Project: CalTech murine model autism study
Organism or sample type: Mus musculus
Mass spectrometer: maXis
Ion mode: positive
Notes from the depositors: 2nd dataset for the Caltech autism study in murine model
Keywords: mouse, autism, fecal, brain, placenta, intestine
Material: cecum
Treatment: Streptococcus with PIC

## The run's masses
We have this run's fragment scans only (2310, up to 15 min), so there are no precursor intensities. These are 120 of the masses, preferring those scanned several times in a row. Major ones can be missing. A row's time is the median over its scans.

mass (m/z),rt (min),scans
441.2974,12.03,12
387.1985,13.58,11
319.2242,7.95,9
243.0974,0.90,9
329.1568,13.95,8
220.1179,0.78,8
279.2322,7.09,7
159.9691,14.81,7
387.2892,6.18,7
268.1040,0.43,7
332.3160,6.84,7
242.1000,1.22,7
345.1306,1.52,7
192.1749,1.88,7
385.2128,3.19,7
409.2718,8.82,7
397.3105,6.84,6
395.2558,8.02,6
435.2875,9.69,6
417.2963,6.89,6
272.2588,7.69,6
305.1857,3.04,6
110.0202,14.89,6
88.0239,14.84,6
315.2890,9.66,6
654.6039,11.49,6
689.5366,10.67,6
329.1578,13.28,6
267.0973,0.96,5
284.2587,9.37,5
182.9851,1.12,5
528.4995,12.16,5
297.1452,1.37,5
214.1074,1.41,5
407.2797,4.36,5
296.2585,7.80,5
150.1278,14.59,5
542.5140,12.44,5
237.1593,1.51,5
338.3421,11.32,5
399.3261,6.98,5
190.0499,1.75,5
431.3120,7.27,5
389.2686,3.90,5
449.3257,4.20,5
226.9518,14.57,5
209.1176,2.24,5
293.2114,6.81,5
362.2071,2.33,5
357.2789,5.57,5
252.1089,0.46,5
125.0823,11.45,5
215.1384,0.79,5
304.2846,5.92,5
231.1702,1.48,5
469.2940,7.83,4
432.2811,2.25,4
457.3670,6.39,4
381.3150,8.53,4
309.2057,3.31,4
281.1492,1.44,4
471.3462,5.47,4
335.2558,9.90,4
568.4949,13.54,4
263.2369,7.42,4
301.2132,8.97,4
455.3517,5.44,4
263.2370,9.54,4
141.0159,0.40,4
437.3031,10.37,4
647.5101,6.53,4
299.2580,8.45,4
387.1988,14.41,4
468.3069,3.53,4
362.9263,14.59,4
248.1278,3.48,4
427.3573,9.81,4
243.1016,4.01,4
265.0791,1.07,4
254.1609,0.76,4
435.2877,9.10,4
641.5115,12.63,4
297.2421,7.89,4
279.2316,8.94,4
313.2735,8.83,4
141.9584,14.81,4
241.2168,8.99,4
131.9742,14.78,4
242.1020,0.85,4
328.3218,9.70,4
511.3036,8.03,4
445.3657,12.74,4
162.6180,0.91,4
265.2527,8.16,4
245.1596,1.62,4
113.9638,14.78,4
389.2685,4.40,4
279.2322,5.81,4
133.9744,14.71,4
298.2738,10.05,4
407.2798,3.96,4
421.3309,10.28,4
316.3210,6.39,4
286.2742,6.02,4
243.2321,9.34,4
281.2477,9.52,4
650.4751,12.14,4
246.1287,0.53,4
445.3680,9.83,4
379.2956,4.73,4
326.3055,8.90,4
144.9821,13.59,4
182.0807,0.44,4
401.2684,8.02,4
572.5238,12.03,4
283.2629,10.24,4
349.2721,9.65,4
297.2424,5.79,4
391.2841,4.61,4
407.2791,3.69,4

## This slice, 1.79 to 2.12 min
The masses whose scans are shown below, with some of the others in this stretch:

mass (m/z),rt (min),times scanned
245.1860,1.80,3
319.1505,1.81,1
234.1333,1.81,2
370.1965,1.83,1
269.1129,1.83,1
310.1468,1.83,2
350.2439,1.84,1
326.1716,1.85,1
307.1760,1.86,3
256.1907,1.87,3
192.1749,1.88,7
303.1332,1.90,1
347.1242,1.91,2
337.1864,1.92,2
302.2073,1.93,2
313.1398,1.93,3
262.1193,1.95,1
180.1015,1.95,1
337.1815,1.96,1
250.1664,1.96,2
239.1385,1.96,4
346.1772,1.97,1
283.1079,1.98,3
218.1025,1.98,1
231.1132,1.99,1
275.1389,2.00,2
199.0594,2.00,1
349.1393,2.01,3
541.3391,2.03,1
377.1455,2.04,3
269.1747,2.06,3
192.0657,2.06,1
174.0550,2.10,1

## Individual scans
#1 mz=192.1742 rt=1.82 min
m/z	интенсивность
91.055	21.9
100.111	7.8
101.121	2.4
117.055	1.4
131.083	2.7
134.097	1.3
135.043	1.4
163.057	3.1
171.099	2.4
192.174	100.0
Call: Composition C13H22N+; not identified further. Likely class: Benzene and substituted derivatives.
Annotated peaks: 192.174: precursor; 134.097: C9H12N+ (C4H10 lost); 100.111: C6H14N+ (C7H8 lost); 91.055: C7H7+

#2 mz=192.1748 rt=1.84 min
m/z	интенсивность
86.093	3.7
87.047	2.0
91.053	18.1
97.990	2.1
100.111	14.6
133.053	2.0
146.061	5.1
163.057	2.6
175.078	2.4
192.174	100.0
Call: Composition C13H22N+; not identified further. Likely class: Benzene and substituted derivatives.
Annotated peaks: 192.174: precursor; 100.111: C6H14N+ (C7H8 lost); 91.053: C7H7+

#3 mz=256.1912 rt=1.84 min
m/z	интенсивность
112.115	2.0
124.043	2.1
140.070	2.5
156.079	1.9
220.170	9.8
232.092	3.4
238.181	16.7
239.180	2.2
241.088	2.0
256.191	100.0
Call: Ion C14H26NO3+, likely [M+H]+ of C14H25NO3; structure open.
Annotated peaks: 256.191: precursor; 238.181: C14H24NO2+ (H2O lost); 220.170: C14H22NO+ (2 H2O lost); 140.070: C7H10NO2+

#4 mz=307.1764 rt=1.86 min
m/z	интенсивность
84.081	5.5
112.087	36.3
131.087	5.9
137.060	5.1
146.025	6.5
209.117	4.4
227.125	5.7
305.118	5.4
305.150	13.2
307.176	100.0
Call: Small ions: 84.081 C5H10N+. Possible markers: 84.081 (lysine or pipecolate immonium). No formula scored well. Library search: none.

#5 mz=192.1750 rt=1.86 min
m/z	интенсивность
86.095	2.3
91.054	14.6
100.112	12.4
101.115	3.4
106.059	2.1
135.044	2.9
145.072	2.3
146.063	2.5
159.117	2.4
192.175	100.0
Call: Composition C13H22N+; not identified further.

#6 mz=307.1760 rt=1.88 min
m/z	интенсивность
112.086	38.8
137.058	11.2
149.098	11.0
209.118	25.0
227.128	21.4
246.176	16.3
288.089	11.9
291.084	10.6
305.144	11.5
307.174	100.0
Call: No formula scored well. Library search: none.

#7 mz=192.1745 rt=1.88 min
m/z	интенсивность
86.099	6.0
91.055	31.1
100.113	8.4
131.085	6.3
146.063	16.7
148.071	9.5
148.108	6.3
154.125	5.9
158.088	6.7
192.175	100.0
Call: Ion formula probably C13H22N+.

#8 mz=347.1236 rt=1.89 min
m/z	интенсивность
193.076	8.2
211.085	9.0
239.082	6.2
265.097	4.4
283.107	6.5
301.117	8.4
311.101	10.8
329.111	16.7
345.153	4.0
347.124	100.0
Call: Ion C17H19N2O6+, likely [M+H]+ of C17H18N2O6; structure open.
Annotated peaks: 347.124: precursor; 329.111: C17H17N2O5+ (H2O lost); 311.101: C17H15N2O4+ (2 H2O lost); 301.117: C16H17N2O4+ (CH2O2 lost); 283.107: C16H15N2O3+ (CH2O2 + H2O lost); 265.097: C16H13N2O2+; 239.082: C14H11N2O2+; 211.085: C13H11N2O+; 193.076: C13H9N2+

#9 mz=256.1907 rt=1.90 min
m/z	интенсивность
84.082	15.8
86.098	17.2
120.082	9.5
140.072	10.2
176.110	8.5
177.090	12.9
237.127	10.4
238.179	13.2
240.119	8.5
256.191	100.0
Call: Composition C14H26NO3+; not identified further.

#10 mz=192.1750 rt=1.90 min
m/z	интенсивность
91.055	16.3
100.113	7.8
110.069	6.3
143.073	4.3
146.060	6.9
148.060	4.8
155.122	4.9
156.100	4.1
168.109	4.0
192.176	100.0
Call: Ion formula probably C13H22N+.

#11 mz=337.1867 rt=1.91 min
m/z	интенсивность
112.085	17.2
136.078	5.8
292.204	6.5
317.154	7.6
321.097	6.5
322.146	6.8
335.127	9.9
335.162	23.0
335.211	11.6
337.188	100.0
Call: No formula scored well. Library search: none.

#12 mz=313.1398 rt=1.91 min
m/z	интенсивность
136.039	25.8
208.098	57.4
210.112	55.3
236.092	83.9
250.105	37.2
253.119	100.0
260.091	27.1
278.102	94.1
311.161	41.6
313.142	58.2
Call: Ion formula probably C14H21N2O6+.
Annotated peaks: 313.142: precursor; 278.102: C14H16NO5+ (H2O + NH3 lost); 260.091: C14H14NO4+ (2 H2O + NH3 lost); 253.119: C12H17N2O4+ (C2H4O2 lost); 236.092: C12H14NO4+ (C2H7NO2 lost); 210.112: C11H16NO3+; 208.098: C11H14NO3+; 136.039: C7H6NO2+

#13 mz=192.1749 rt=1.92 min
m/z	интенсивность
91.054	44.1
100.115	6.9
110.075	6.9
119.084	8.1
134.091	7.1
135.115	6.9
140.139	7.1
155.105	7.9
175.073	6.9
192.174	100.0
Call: Ion formula probably C13H22N+.

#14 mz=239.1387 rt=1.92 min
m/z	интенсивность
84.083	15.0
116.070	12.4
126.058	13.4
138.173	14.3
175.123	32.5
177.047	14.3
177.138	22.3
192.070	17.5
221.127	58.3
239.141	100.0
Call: Ion C12H19N2O3+, likely [M+H]+ of C12H18N2O3; structure open.

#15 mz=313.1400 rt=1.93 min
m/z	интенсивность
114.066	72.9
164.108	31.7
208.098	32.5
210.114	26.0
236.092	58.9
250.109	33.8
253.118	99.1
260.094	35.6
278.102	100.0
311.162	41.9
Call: Losses from the precursor: H2O + NH3 to 278.102, C2H4O2 to 253.118. Candidate ion formulas, none certain: C14H21N2O6+, score 0.35. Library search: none.

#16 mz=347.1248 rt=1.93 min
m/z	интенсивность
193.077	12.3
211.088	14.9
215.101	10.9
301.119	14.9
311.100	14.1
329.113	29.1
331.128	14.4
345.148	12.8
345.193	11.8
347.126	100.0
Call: Ion formula probably C17H19N2O6+. A better scan would help confirm this.

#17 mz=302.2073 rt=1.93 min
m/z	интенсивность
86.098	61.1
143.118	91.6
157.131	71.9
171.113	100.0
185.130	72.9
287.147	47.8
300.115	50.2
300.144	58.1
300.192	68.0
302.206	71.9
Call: Ion formula probably C14H28N3O4+.

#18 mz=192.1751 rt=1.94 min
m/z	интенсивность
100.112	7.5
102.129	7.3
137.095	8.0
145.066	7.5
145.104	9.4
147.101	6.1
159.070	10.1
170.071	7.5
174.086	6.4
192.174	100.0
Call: Ion formula probably C13H22N+. A better scan would help confirm this.

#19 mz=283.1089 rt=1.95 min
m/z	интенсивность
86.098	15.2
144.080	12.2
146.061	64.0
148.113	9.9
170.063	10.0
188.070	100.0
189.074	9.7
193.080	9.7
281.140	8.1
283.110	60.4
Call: Ion C16H15N2O3+, likely [M+H]+ of C16H14N2O3; structure open. A better scan would help confirm this.
Annotated peaks: 283.110: precursor; 188.070: C11H10NO2+ (C5H5NO lost); 146.061: C9H8NO+; 144.080: C10H10N+

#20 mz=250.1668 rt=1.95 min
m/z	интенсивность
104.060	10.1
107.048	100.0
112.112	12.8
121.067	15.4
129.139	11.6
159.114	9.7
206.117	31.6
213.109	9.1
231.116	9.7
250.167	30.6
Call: Small ions: 129.139 C7H17N2+, 112.112 C7H14N+. No formula scored well. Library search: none.

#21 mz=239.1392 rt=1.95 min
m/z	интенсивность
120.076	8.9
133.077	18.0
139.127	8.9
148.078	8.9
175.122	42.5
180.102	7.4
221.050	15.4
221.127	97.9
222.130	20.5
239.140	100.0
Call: Ion formula probably C12H19N2O3+.

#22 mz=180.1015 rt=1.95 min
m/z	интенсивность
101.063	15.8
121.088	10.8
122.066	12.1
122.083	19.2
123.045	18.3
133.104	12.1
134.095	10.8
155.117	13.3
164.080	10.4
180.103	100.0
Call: Ion C10H14NO2+, likely [M+H]+ of C10H13NO2; structure open.

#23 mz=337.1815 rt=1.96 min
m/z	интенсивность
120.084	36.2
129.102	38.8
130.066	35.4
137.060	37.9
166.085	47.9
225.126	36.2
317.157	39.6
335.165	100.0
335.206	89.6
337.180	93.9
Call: Small ions: 130.066 C9H8N+. Possible markers: 130.066 (indole methylene). No formula scored well. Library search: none.

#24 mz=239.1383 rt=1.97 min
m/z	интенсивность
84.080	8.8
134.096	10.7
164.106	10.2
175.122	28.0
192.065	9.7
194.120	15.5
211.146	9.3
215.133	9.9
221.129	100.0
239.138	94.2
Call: Ion formula probably C12H19N2O3+.
Annotated peaks: 239.138: precursor; 221.129: C12H17N2O2+ (H2O lost); 175.122: C11H15N2+ (CH2O2 + H2O lost); 164.106: C10H14NO+ (C2H5NO2 lost); 134.096: C9H12N+; 84.080: C5H10N+

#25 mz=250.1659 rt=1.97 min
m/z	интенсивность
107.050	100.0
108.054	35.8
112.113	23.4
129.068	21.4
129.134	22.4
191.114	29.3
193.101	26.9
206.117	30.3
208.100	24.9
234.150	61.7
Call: Small ions: 112.113 C7H14N+. No formula scored well. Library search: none.

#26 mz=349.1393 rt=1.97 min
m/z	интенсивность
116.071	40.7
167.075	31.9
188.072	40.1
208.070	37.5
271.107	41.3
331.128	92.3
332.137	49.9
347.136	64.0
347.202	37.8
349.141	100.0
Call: Ion formula probably C17H21N2O6+.
Annotated peaks: 349.141: precursor; 331.128: C17H19N2O5+ (H2O lost); 271.107: C15H15N2O3+ (C2H6O3 lost); 188.072: C11H10NO2+; 116.071: C5H10NO2+
Possible structures for C17H20N2O6 [M+H]+ (probability): COc1cc2c(cc1OC)CN1C(=O)N(CCCC(=O)O)C(=O)C1C2 (0.10); something else (0.90)

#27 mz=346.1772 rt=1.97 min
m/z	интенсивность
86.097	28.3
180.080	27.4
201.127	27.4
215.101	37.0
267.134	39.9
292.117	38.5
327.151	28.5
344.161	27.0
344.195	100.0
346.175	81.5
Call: Small ions: 86.097 C5H12N+. No formula scored well. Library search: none.

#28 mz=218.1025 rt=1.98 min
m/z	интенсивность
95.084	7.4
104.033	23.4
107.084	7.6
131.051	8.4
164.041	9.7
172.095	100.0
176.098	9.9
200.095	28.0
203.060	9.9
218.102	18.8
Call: Ion formula probably C9H16NO5+.

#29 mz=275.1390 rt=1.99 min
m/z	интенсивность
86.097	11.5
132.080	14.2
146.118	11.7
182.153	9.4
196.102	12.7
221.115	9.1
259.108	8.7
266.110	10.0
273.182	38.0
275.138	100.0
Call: Small ions: 146.118 C7H16NO2+, 86.097 C5H12N+. No formula scored well. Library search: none.

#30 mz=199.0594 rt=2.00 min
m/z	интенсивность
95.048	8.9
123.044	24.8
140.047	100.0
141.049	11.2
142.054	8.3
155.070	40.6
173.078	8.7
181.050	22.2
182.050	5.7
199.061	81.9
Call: Losses from the precursor: H2O to 181.050, CO2 to 155.070. Candidate ion formulas, none certain: C9H11O5+, score 0.95. The first would be C9H10O5 as [M+H]+. If C9H11O5+: assigned product ions: 181.050 C9H9O4+, 155.070 C8H11O3+, 123.044 C7H7O2+, 95.048 C6H7O+. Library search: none.

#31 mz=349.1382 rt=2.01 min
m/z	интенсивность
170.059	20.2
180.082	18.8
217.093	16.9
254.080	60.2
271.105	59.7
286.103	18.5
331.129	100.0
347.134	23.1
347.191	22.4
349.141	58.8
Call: Losses from the precursor: H2O to 331.129. No formula scored well. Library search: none.

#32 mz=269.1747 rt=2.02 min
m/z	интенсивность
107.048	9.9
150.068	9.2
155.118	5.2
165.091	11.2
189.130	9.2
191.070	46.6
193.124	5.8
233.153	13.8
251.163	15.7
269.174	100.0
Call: Ion C15H25O4+, likely [M+H]+ of C15H24O4; structure open.

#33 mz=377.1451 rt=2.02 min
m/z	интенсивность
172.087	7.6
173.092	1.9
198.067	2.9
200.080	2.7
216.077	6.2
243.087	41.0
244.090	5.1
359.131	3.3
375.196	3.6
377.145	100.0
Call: [M+H]+ of C17H20N4O6: Riboflavin, Cc1cc2nc3c(=O)[nH]c(=O)nc-3n(CC(O)C(O)C(O)CO)c2cc1C, or an isomer much like it.
Annotated peaks: 377.145: precursor; 216.077: C11H10N3O2+; 198.067: C11H8N3O+; 172.087: C10H10N3+
Possible structures for C17H20N4O6 [M+H]+ (probability): Riboflavin, Cc1cc2nc3c(=O)[nH]c(=O)nc-3n(CC(O)C(O)C(O)CO)c2cc1C (0.45); something else (0.55)

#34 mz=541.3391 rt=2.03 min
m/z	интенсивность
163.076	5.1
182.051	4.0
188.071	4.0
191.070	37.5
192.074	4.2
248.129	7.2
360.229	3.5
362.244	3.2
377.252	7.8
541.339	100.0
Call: Ion C30H45N4O5+, likely [M+H]+ of C30H44N4O5; structure open.
Annotated peaks: 541.339: precursor; 377.252: C20H33N4O3+; 362.244: C20H32N3O3+; 248.129: C14H18NO3+; 191.070: C11H11O3+; 188.071: C11H10NO2+; 163.076: C10H11O2+

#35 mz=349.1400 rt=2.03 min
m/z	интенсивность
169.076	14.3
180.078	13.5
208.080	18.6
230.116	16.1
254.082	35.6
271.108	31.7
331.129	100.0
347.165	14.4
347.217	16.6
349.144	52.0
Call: Losses from the precursor: H2O to 331.129, C6H12O6 to 169.076. No formula scored well. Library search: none.

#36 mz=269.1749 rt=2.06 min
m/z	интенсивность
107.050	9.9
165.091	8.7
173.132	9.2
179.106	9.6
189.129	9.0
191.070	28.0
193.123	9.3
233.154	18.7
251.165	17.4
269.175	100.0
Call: Ion C15H25O4+, likely [M+H]+ of C15H24O4; structure open.
Annotated peaks: 269.175: precursor; 251.165: C15H23O3+ (H2O lost); 233.154: C15H21O2+ (2 H2O lost); 193.123: C12H17O2+ (C3H8O2 lost); 179.106: C11H15O2+ (C4H10O2 lost); 173.132: C13H17+; 165.091: C10H13O2+; 107.050: C7H7O+

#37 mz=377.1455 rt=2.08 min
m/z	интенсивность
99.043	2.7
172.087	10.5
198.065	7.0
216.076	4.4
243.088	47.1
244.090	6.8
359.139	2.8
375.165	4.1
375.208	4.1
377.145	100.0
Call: Likely Riboflavin, Cc1cc2nc3c(=O)[nH]c(=O)nc-3n(CC(O)C(O)C(O)CO)c2cc1C or a close isomer (C17H20N4O6, [M+H]+). Likely class: Pteridines and derivatives.
Annotated peaks: 377.145: precursor; 216.076: C11H10N3O2+; 198.065: C11H8N3O+; 172.087: C10H10N3+
Possible structures for C17H20N4O6 [M+H]+ (probability): Riboflavin, Cc1cc2nc3c(=O)[nH]c(=O)nc-3n(CC(O)C(O)C(O)CO)c2cc1C (0.44); something else (0.56)

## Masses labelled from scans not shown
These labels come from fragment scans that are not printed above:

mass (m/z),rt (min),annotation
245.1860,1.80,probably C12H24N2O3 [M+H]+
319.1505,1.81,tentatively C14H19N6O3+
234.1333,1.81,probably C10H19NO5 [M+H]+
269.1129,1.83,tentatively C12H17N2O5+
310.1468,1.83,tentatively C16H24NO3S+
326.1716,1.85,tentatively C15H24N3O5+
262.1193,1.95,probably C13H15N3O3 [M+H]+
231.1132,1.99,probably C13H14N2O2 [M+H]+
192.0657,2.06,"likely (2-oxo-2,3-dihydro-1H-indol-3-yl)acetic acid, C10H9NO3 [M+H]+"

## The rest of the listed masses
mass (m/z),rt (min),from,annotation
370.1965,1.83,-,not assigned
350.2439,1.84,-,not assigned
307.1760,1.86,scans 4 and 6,not assigned
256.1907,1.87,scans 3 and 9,probably C14H25NO3 [M+H]+
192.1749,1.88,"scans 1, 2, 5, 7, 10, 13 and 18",C13H22N+
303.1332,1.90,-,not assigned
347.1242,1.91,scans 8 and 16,probably C17H18N2O6 [M+H]+
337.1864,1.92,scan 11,not assigned
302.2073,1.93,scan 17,tentatively C14H28N3O4+
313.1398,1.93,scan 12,tentatively C14H21N2O6+
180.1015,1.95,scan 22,probably C10H13NO2 [M+H]+
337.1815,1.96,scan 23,not assigned
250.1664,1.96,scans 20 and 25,not assigned
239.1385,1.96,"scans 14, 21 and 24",probably C12H18N2O3 [M+H]+
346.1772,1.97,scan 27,not assigned
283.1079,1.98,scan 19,probably C16H14N2O3 [M+H]+
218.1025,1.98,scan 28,tentatively C9H16NO5+
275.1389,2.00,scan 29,not assigned
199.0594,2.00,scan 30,not assigned
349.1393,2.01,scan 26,tentatively C17H21N2O6+
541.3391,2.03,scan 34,probably C30H44N4O5 [M+H]+
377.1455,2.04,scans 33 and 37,"Riboflavin or an isomer, C17H20N4O6 [M+H]+"
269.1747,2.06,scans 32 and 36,probably C15H24O4 [M+H]+
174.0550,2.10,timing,"probably [M+H-H2O]+ of the molecule that gives 192.0657 (likely (2-oxo-2,3-dihydro-1H-indol-3-yl)acetic acid)"

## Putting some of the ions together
- At 2.06 min, 2 masses probably come from one molecule, likely (2-oxo-2,3-dihydro-1H-indol-3-yl)acetic acid (C10H9NO3): 192.0657 [M+H]+ and 174.0550 [M+H-H2O]+.